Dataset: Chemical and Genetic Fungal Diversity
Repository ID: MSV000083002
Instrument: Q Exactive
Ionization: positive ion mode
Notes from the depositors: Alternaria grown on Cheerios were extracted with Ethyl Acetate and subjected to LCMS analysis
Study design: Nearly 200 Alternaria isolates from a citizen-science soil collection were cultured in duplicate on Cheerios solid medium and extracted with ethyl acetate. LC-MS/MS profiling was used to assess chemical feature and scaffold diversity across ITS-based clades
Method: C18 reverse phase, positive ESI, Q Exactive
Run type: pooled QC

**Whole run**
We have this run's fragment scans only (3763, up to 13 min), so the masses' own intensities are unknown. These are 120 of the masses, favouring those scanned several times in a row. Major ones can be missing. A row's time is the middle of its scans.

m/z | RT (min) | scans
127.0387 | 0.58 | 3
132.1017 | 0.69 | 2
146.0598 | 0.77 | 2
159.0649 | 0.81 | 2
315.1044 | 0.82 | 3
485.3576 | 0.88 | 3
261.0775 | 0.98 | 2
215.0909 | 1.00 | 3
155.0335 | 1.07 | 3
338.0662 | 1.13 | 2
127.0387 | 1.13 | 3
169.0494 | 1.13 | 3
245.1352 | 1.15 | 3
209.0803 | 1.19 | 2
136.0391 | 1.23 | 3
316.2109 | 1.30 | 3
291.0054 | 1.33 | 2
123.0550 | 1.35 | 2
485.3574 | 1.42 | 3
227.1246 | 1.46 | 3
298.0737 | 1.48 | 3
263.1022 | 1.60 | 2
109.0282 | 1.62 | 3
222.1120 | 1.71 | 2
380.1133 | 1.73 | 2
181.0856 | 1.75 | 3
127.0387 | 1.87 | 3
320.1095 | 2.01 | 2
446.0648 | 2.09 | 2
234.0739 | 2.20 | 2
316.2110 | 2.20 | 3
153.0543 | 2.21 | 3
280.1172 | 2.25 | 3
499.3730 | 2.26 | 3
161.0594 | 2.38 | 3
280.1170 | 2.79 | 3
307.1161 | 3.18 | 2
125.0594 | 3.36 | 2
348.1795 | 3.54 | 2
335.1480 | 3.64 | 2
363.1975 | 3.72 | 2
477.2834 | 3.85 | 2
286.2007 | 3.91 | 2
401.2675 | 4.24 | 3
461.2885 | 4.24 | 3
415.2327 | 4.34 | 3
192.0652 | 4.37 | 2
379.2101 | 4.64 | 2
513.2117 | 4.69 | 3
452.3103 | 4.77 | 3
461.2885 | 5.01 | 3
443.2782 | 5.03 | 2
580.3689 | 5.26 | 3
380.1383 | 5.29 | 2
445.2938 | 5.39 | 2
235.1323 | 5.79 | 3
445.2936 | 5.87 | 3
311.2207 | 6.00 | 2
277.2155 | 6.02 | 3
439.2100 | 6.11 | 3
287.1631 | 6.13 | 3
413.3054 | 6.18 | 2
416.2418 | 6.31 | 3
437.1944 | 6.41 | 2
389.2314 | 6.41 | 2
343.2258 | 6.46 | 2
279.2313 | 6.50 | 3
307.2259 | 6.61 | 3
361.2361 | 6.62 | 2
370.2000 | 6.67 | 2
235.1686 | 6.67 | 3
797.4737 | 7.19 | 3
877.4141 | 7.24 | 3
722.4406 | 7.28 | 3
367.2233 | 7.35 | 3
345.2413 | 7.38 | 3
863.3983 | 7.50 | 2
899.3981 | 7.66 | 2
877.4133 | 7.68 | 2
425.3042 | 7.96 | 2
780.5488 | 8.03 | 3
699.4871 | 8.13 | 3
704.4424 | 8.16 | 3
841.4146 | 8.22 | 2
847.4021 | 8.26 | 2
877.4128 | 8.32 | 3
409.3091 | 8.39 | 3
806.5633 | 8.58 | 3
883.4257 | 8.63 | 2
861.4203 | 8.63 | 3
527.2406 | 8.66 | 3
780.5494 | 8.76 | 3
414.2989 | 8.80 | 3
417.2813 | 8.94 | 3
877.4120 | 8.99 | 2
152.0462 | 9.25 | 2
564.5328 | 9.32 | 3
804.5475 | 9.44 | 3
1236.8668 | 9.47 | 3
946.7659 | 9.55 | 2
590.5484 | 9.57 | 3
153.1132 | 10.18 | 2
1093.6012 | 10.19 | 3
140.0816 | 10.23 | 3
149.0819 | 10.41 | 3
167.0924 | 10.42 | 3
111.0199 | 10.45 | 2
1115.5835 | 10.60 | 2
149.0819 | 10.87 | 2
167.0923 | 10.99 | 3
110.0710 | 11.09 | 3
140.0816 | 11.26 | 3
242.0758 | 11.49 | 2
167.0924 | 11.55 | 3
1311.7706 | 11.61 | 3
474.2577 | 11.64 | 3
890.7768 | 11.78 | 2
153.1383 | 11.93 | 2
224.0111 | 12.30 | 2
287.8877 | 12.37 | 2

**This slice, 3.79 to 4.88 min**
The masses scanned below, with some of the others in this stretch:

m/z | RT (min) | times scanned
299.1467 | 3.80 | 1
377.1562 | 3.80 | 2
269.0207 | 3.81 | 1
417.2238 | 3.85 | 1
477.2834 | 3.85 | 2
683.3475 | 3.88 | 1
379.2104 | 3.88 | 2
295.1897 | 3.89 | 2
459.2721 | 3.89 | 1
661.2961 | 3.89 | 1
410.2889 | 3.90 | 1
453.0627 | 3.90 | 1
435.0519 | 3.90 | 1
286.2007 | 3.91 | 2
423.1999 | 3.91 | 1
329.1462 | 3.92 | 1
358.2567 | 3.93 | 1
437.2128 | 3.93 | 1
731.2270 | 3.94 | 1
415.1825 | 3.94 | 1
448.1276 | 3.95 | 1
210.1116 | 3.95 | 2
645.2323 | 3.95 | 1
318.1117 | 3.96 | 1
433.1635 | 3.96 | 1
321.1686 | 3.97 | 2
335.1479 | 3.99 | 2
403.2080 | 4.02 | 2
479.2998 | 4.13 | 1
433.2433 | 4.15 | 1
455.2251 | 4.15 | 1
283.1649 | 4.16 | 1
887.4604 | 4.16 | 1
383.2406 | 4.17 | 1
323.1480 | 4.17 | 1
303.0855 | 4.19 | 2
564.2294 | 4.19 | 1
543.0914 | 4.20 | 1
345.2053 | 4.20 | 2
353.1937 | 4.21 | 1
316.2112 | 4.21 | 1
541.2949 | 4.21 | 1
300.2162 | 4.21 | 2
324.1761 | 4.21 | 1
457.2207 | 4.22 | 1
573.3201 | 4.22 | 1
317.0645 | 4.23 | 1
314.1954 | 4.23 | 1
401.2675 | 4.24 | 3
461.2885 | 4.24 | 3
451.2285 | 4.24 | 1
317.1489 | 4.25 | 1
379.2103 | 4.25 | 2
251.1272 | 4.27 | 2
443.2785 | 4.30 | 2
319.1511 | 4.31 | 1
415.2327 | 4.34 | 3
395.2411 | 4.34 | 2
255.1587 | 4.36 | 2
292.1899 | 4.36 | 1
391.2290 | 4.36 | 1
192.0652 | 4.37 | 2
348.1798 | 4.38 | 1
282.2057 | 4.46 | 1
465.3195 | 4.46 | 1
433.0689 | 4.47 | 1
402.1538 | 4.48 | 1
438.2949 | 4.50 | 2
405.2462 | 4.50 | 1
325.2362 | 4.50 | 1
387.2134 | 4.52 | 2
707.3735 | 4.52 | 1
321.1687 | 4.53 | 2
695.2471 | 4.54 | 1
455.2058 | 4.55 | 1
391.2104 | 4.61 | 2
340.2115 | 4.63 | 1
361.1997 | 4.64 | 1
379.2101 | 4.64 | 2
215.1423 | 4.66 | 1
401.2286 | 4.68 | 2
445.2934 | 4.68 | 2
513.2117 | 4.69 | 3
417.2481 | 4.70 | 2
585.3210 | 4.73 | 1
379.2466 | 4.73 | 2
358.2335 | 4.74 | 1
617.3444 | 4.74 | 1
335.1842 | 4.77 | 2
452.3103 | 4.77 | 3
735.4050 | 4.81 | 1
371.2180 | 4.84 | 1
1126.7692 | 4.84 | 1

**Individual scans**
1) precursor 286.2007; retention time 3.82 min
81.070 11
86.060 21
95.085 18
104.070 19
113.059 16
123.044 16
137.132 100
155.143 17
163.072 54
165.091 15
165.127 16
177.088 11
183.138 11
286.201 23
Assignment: Ion formula C15H28NO4+; adduct and structure open.
Assigned peaks: 81.070 = C6H9+; 86.060 = C4H8NO+; 95.085 = C7H11+; 104.070 = C4H10NO2+; 113.059 = C6H9O2+; 123.044 = C7H7O2+; 137.132 = C10H17+; 155.143 = C10H19O+; 165.127 = C11H17O+; 183.138 = C11H19O2+; 286.201 = C15H28NO4+ precursor

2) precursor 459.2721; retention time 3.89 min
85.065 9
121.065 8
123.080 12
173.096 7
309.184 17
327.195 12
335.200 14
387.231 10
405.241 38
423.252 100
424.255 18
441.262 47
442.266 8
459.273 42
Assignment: Ion C27H39O6+, likely [M+H]+ of C27H38O6; structure open. Class: Steroids and steroid derivatives.
Assigned peaks: 85.065 = C5H9O+; 121.065 = C8H9O+; 123.080 = C8H11O+; 173.096 = C12H13O+; 309.184 = C21H25O2+; 327.195 = C21H27O3+; 387.231 = C27H31O2+; 405.241 = C27H33O3+; 423.252 = C27H35O4+; 441.262 = C27H37O5+; 459.273 = C27H39O6+ precursor

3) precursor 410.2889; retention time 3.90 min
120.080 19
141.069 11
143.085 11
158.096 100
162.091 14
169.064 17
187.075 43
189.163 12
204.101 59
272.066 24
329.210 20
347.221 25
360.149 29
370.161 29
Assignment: Best ion formula, uncertain: C23H40NO5+.
Assigned peaks: 141.069 = C11H9+; 143.085 = C11H11+; 158.096 = C11H12N+; 162.091 = C10H12NO+; 169.064 = C12H9O+; 187.075 = C12H11O2+; 189.163 = C14H21+; 204.101 = C12H14NO2+; 329.210 = C21H29O3+; 347.221 = C21H31O4+

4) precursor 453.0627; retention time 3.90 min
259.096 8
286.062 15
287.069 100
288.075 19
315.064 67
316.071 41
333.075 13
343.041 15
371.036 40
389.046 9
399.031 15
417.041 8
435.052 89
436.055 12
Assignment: Ion C23H17O8S+, likely [M+H]+ of C23H16O8S; structure open.
Assigned peaks: 286.062 = C19H10O3+•; 287.069 = C19H11O3+; 315.064 = C20H11O4+; 316.071 = C20H12O4+•; 333.075 = C20H13O5+; 343.041 = C21H11O3S+; 389.046 = C22H13O5S+; 417.041 = C23H13O6S+; 435.052 = C23H15O7S+

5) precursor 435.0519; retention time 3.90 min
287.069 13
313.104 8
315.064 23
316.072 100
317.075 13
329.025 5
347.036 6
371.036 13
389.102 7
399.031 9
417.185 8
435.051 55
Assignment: Elutes with scan 4, and together they fit one molecule, C23H16O8S, as [M+H]+ there and [M+H-H2O]+ here. The ion is then C23H15O7S+.
Assigned peaks: 287.069 = C19H11O3+; 315.064 = C20H11O4+; 316.072 = C20H12O4+•; 347.036 = C20H11O4S+; 435.051 = C23H15O7S+ precursor

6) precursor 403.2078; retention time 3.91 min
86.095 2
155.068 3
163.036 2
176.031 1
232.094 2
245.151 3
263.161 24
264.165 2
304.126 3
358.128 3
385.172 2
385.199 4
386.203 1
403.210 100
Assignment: Ion C21H32NaO6+, likely [M+Na]+ of C21H32O6; structure open.
Assigned peaks: 155.068 = C6H12NaO3+; 163.036 = C7H8NaO3+; 245.151 = C14H22NaO2+; 263.161 = C14H24NaO3+; 385.199 = C21H30NaO5+; 403.210 = C21H32NaO6+ precursor

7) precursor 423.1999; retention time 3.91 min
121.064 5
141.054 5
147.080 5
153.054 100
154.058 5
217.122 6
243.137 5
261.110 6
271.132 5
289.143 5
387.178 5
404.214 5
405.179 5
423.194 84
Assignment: Ranked ion formulas (unconfirmed): C22H31O8+, score 0.72. If right, neutral C22H30O8, [M+H]+. If C22H31O8+: fragments: 387.178 C22H27O6+, 289.143 C17H21O4+, 271.132 C17H19O3+, 243.137 C16H19O2+, 217.122 C14H17O2+, 153.054 C8H9O3+, 147.080 C10H11O+, 141.054 C7H9O3+, 121.064 C8H9O+. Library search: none.

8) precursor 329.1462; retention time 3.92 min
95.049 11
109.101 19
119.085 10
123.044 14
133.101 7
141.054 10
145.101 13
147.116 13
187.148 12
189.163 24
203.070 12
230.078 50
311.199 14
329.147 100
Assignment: Likely acetyl-phenylalanylvaline, CC(=O)NC(Cc1ccccc1)C(=O)NC(C(=O)O)C(C)C or a close isomer (C16H22N2O4, [M+Na]+). Class: Carboxylic acids and derivatives.
Possible structures for C16H22N2O4 [M+Na]+ (probability): acetyl-phenylalanylvaline, CC(=O)NC(Cc1ccccc1)C(=O)NC(C(=O)O)C(C)C (0.27); none of these (0.73)
Assigned peaks: 95.049 = C6H7O+; 109.101 = C8H13+; 119.085 = C9H11+; 123.044 = C7H7O2+; 133.101 = C10H13+; 141.054 = C7H9O3+; 145.101 = C11H13+; 147.116 = C11H15+; 187.148 = C14H19+; 189.163 = C14H21+; 203.070 = C12H11O3+; 230.078 = C11H13NNaO3+; 329.147 = C16H22N2NaO4+ precursor

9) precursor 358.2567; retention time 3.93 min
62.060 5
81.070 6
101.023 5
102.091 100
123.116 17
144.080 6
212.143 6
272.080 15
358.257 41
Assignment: Best ion formula, uncertain: C19H36NO5+. A better scan would help confirm this.
Assigned peaks: 62.060 = C2H8NO+; 81.070 = C6H9+; 101.023 = C4H5O3+; 102.091 = C5H12NO+; 123.116 = C9H15+; 144.080 = C10H10N+; 358.257 = C19H36NO5+ precursor

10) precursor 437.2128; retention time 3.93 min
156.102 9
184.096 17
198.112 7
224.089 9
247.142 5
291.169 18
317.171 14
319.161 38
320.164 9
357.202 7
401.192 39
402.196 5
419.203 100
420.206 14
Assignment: Ion C21H34NaO8+, likely [M+Na]+ of C21H34O8; structure open. A better scan would help confirm this.
Assigned peaks: 317.171 = C17H26NaO4+; 357.202 = C20H30NaO4+; 419.203 = C21H32NaO7+

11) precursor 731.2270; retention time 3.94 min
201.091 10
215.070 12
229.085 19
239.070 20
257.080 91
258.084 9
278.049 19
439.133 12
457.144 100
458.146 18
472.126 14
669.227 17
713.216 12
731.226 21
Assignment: Neutral losses: H2O to 713.216. Ranked ion formulas (unconfirmed): C34H39N2O16+, score 0.73. If C34H39N2O16+: fragments: 713.216 C34H37N2O15+, 669.227 C33H37N2O13+, 439.133 C19H23N2O10+, 278.049 C9H12NO9+, 257.080 C15H13O4+, 239.070 C15H11O3+, 229.085 C14H13O3+, 215.070 C13H11O3+, 201.091 C13H13O2+. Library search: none.

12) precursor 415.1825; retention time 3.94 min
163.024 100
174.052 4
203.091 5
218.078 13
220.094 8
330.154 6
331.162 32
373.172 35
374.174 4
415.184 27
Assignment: Best ion formula, uncertain: C20H28N2NaO6+. Another ion of the same compound would help confirm this.
Assigned peaks: 163.024 = C5H7O6+; 174.052 = C8H9NNaO2+; 203.091 = C9H15O5+; 218.078 = C10H13NNaO3+; 220.094 = C10H15NNaO3+; 331.162 = C16H24N2NaO4+; 373.172 = C18H26N2NaO5+; 415.184 = C20H28N2NaO6+ precursor

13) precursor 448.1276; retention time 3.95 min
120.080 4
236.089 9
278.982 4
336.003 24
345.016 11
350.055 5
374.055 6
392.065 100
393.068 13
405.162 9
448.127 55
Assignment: Likely metal adduct ion.

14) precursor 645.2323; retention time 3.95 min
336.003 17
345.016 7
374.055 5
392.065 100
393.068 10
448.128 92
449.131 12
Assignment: Best ion formula, uncertain: C33H39O13+. What was isolated is the M+2 isotope of that ion.

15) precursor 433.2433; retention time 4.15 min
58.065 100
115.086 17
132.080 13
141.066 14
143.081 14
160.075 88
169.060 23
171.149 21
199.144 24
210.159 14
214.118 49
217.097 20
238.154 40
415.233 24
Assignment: Tentatively CC(C)CC1NC(=O)C(C)N(C)C(=O)CNC(=O)C(C(O)c2ccccc2)N(C)C1=O or a related isomer (C22H32N4O5, [M+H]+). Class: Carboxylic acids and derivatives.
Assigned peaks: 58.065 = C3H8N+; 115.086 = C5H11N2O+; 132.080 = C9H10N+; 141.066 = C6H9N2O2+; 143.081 = C6H11N2O2+; 160.075 = C10H10NO+; 169.060 = C7H9N2O3+; 171.149 = C9H19N2O+; 199.144 = C10H19N2O2+; 210.159 = C11H20N3O+; 214.118 = C9H16N3O3+; 217.097 = C12H13N2O2+; 238.154 = C12H20N3O2+; 415.233 = C22H31N4O4+

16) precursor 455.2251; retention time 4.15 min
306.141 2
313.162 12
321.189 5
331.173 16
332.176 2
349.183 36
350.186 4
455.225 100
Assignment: Elutes with scan 15, and together they fit one molecule, C22H32N4O5, as [M+H]+ there and [M+Na]+ here. Tentatively CC(C)CC1NC(=O)C(C)N(C)C(=O)CNC(=O)C(C(O)c2ccccc2)N(C)C1=O or a related isomer (C22H32N4O5, [M+Na]+).
Assigned peaks: 306.141 = C13H21N3NaO4+; 313.162 = C15H22N4NaO2+; 321.189 = C14H26N4NaO3+; 331.173 = C15H24N4NaO3+; 349.183 = C15H26N4NaO4+; 455.225 = C22H32N4NaO5+ precursor

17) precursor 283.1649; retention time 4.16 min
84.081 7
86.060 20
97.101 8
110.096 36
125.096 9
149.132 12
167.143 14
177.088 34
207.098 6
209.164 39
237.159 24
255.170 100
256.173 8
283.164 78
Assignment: Best ion formula, uncertain: C14H23N2O4+.
Assigned peaks: 84.081 = C5H10N+; 86.060 = C4H8NO+; 97.101 = C7H13+; 110.096 = C7H12N+; 125.096 = C8H13O+; 149.132 = C11H17+; 167.143 = C11H19O+; 209.164 = C12H21N2O+; 237.159 = C13H21N2O2+; 255.170 = C13H23N2O3+; 283.164 = C14H23N2O4+ precursor

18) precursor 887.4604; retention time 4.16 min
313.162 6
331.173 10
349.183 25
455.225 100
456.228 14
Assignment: Appears at about the same time as scan 15, and the two masses fit one molecule, C22H32N4O5, as [M+H]+ there and [2M+Na]+ here. Tentatively CC(C)CC1NC(=O)C(C)N(C)C(=O)CNC(=O)C(C(O)c2ccccc2)N(C)C1=O or a related isomer (C22H32N4O5, [2M+Na]+). Class: Carboxylic acids and derivatives. Another ion of the same compound would help confirm this.

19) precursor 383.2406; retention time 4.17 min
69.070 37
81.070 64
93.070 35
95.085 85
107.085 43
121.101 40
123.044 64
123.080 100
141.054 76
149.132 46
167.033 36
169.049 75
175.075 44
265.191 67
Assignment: By mass alone: 169.049 C8H9O4+, 149.132 C11H17+, 141.054 C7H9O3+, 123.080 C8H11O+, 123.044 C7H7O2+, 121.101 C9H13+, 107.085 C8H11+, 95.085 C7H11+, 93.070 C7H9+, 81.070 C6H9+, 69.070 C5H9+. No formula scored well. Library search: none.

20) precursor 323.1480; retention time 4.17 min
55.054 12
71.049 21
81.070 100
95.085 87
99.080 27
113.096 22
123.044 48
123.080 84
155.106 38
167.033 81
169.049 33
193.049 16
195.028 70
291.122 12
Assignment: Tentatively COC1CCCC(C)OC(=O)Cc2cc(O)cc(O)c2C(=O)C1 (C17H22O6, [M+H]+).
Possible structures for C17H22O6 [M+H]+ (probability): COC1CCCC(C)OC(=O)Cc2cc(O)cc(O)c2C(=O)C1 (0.58); COC1CCC(=O)c2c(O)cc(O)cc2CC(=O)OC(C)CC1 (0.05); none of these (0.37)
Assigned peaks: 55.054 = C4H7+; 71.049 = C4H7O+; 81.070 = C6H9+; 95.085 = C7H11+; 99.080 = C6H11O+; 113.096 = C7H13O+; 123.044 = C7H7O2+; 123.080 = C8H11O+; 155.106 = C9H15O2+; 167.033 = C8H7O4+; 169.049 = C8H9O4+; 193.049 = C10H9O4+; 195.028 = C9H7O5+; 291.122 = C16H19O5+

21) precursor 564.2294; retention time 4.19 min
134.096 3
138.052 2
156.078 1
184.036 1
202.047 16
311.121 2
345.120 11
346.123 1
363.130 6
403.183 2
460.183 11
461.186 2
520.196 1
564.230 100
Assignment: Ion C28H35N3NaO8+, likely [M+Na]+ of C28H35N3O8; structure open.
Assigned peaks: 134.096 = C9H12N+; 138.052 = C5H9NNaO2+; 156.078 = C9H11NNa+; 184.036 = C9H7NNaO2+; 202.047 = C9H9NNaO3+; 311.121 = C12H20N2NaO6+; 345.120 = C19H18N2NaO3+; 363.130 = C19H20N2NaO4+; 403.183 = C19H28N2NaO6+; 460.183 = C24H27N3NaO5+; 564.230 = C28H35N3NaO8+ precursor

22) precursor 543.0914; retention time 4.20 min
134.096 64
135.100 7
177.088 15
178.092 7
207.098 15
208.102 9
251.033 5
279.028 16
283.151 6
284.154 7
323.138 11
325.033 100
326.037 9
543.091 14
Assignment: Ion C29H19O11+, likely [M+H]+ of C29H18O11; structure open. A better scan would help confirm this.
Assigned peaks: 325.033 = C17H9O7+; 543.091 = C29H19O11+ precursor

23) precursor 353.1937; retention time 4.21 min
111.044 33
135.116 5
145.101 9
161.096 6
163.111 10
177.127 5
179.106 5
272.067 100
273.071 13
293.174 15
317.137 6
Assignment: Best ion formula, uncertain: C19H29O6+. A better scan would help confirm this. Some main peaks are unassigned, so the spectrum may be mixed.

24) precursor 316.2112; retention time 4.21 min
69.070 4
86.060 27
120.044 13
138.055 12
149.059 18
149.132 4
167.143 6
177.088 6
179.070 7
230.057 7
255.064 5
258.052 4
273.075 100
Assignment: Ion formula C16H30NO5+; adduct and structure open. A better scan would help confirm this. Some main peaks are unassigned, so the spectrum may be mixed.

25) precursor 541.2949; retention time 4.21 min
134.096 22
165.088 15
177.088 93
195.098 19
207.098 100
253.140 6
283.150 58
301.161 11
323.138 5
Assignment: Best ion formula, uncertain: C26H46NaO10+. A better scan would help confirm this.
Assigned peaks: 165.088 = C8H14NaO2+; 177.088 = C9H14NaO2+; 195.098 = C9H16NaO3+; 207.098 = C10H16NaO3+; 253.140 = C12H22NaO4+; 283.150 = C13H24NaO5+; 301.161 = C13H26NaO6+

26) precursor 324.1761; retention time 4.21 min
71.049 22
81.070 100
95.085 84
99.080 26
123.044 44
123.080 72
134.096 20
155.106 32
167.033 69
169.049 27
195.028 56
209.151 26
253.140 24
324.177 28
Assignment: Best ion formula, uncertain: C15H27NNaO5+. A better scan would help confirm this.
Assigned peaks: 71.049 = C4H7O+; 81.070 = C6H9+; 95.085 = C7H11+; 99.080 = C6H11O+; 123.044 = C7H7O2+; 123.080 = C8H11O+; 134.096 = C9H12N+; 155.106 = C9H15O2+; 167.033 = C8H7O4+; 169.049 = C8H9O4+; 209.151 = C11H22NaO2+; 253.140 = C12H22NaO4+; 324.177 = C15H27NNaO5+ precursor

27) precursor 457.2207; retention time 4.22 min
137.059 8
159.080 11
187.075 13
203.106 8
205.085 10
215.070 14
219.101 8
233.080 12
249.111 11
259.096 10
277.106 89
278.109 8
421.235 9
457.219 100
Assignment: Ion formula C26H33O7+; adduct and structure open. A better scan would help confirm this.
Assigned peaks: 137.059 = C8H9O2+; 159.080 = C11H11O+; 187.075 = C12H11O2+; 203.106 = C13H15O2+; 205.085 = C12H13O3+; 215.070 = C13H11O3+; 219.101 = C13H15O3+; 233.080 = C13H13O4+; 249.111 = C14H17O4+; 259.096 = C15H15O4+; 277.106 = C15H17O5+; 457.219 = C26H33O7+ precursor

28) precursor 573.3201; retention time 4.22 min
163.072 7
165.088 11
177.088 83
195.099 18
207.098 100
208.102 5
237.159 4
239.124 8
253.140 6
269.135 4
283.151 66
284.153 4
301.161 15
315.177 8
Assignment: No formula scored well. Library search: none.

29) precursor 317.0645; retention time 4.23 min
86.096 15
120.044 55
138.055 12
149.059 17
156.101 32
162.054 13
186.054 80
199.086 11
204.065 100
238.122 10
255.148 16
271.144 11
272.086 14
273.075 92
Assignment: Neutral losses: CO2 to 273.075. By mass alone: 156.101 C8H14NO2+, 138.055 C7H8NO2+, 86.096 C5H12N+. No formula scored well. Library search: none.

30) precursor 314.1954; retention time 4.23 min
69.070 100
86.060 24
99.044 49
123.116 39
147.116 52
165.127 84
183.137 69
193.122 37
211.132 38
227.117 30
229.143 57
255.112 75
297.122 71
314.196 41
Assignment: Best ion formula, uncertain: C16H28NO5+. A better scan would help confirm this.
Assigned peaks: 69.070 = C5H9+; 86.060 = C4H8NO+; 99.044 = C5H7O2+; 123.116 = C9H15+; 147.116 = C11H15+; 165.127 = C11H17O+; 183.137 = C11H19O2+; 193.122 = C12H17O2+; 211.132 = C12H19O3+; 229.143 = C12H21O4+; 314.196 = C16H28NO5+ precursor

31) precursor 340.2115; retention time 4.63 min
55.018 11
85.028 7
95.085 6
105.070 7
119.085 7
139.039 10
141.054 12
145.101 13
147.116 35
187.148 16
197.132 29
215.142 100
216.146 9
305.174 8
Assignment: Ion C18H30NO5+, likely [M+NH4]+ of C18H26O5; structure open.
Assigned peaks: 55.018 = C3H3O+; 85.028 = C4H5O2+; 95.085 = C7H11+; 105.070 = C8H9+; 119.085 = C9H11+; 139.039 = C7H7O3+; 141.054 = C7H9O3+; 145.101 = C11H13+; 147.116 = C11H15+; 187.148 = C14H19+; 197.132 = C15H17+; 215.142 = C15H19O+; 305.174 = C18H25O4+

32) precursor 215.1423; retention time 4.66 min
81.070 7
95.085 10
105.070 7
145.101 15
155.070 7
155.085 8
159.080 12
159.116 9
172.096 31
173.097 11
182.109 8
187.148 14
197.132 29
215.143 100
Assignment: Ion formula C15H19O+; adduct and structure open. Class: Prenol lipids.
Assigned peaks: 81.070 = C6H9+; 95.085 = C7H11+; 105.070 = C8H9+; 145.101 = C11H13+; 155.085 = C12H11+; 159.080 = C11H11O+; 159.116 = C12H15+; 182.109 = C14H14+•; 187.148 = C14H19+; 197.132 = C15H17+; 215.143 = C15H19O+ precursor

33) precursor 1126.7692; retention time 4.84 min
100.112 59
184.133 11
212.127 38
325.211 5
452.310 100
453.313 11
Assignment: Best ion formula, uncertain: C56H104N9O14+. Another ion of the same compound would help confirm this.
Assigned peaks: 100.112 = C6H14N+; 184.133 = C10H18NO2+; 212.127 = C11H18NO3+; 325.211 = C17H29N2O4+

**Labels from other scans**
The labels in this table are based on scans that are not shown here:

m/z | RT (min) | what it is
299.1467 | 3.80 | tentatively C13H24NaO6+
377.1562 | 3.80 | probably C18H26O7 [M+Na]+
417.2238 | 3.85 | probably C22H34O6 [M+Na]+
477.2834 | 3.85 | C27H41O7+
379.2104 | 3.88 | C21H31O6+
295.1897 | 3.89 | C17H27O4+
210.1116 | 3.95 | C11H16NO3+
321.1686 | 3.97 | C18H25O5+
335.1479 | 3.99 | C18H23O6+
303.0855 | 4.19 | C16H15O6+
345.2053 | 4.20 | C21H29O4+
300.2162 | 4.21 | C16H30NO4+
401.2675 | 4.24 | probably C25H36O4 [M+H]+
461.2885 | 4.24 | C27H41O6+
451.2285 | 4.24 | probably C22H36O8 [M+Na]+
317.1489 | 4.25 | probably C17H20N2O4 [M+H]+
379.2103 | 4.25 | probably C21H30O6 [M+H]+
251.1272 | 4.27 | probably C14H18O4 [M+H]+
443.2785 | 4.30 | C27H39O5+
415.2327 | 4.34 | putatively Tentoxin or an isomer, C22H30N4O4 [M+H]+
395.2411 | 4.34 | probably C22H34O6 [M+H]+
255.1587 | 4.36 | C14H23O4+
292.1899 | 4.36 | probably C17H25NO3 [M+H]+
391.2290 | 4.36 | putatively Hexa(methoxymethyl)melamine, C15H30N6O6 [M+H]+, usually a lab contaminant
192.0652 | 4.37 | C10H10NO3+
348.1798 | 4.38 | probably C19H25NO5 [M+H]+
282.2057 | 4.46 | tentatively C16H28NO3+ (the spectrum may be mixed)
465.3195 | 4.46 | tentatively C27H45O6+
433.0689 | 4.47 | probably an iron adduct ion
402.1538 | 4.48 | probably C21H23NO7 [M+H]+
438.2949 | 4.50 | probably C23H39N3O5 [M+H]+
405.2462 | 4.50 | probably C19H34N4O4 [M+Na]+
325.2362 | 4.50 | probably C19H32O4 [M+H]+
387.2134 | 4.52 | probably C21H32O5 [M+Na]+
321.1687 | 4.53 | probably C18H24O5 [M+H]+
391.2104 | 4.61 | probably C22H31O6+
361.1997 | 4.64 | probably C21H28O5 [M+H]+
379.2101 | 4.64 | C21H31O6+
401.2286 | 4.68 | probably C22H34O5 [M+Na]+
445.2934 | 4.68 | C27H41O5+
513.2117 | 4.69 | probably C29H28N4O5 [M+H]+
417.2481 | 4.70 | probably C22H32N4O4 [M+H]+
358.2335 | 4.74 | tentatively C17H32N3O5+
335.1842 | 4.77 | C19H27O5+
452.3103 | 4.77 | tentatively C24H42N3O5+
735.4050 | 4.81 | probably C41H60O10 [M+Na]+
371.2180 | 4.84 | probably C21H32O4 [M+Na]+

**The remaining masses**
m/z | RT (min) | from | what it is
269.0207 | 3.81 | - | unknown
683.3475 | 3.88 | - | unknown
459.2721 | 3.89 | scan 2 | probably C27H38O6 [M+H]+
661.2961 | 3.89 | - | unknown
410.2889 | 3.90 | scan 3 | tentatively C23H40NO5+
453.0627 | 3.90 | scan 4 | probably C23H16O8S [M+H]+
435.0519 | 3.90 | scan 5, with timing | probably [M+H-H2O]+ of the molecule that gives 453.0627 (C23H16O8S)
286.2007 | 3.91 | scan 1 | C15H28NO4+
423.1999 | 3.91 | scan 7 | unknown
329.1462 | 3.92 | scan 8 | likely acetyl-phenylalanylvaline or an isomer, C16H22N2O4 [M+Na]+
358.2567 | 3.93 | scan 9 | tentatively C19H36NO5+
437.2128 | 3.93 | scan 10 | probably C21H34O8 [M+Na]+
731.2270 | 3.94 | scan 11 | unknown
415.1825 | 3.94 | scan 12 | tentatively C20H28N2NaO6+
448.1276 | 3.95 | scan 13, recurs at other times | probably a metal adduct ion (perhaps background, or a peak's tail)
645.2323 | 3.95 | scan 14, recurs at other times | perhaps an isotope peak of C33H39O13+ (perhaps background, or a peak's tail)
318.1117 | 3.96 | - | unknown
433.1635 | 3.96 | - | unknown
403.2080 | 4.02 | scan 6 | probably C21H32O6 [M+Na]+
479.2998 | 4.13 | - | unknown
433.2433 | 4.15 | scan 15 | tentatively CC(C)CC1NC(=O)C(C)N(C)C(=O)CNC(=O)C(C(O)c2ccccc2)N(C)C1=O or an isomer, C22H32N4O5 [M+H]+
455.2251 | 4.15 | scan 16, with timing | probably [M+Na]+ of the molecule that gives 433.2433 (C22H32N4O5)
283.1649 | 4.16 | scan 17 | tentatively C14H23N2O4+
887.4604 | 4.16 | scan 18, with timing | probably [2M+Na]+ of the molecule that gives 433.2433 (C22H32N4O5)
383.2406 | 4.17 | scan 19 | unknown
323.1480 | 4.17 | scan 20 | tentatively COC1CCCC(C)OC(=O)Cc2cc(O)cc(O)c2C(=O)C1, C17H22O6 [M+H]+
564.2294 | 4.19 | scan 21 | probably C28H35N3O8 [M+Na]+
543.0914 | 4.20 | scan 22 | probably C29H18O11 [M+H]+
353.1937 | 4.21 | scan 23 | tentatively C19H29O6+ (the spectrum may be mixed)
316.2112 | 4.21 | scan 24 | probably C16H30NO5+ (the spectrum may be mixed)
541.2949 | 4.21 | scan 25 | tentatively C26H46NaO10+
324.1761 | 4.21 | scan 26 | tentatively C15H27NNaO5+
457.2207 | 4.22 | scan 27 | probably C26H33O7+
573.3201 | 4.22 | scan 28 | unknown
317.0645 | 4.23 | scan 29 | unknown
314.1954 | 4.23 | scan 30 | tentatively C16H28NO5+
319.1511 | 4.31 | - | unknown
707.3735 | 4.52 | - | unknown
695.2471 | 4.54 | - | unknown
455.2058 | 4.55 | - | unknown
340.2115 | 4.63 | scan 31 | probably C18H26O5 [M+NH4]+
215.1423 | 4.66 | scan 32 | C15H19O+
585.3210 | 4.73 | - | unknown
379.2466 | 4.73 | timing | probably [M+H]+ of the molecule that gives 401.2286 (C22H34O5)
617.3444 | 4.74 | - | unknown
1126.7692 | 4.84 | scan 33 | tentatively C56H104N9O14+

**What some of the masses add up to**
- At 3.90 min, 2 masses probably come from one molecule, C23H16O8S: 453.0627 [M+H]+ and 435.0519 [M+H-H2O]+.
- At 4.15 min, 3 masses probably come from one molecule, tentatively CC(C)CC1NC(=O)C(C)N(C)C(=O)CNC(=O)C(C(O)c2ccccc2)N(C)C1=O or an isomer (C22H32N4O5): 433.2433 [M+H]+, 455.2251 [M+Na]+ and 887.4604 [2M+Na]+.
- At 4.68 min, 2 masses probably come from one molecule, C22H34O5: 401.2286 [M+Na]+ and 379.2466 [M+H]+.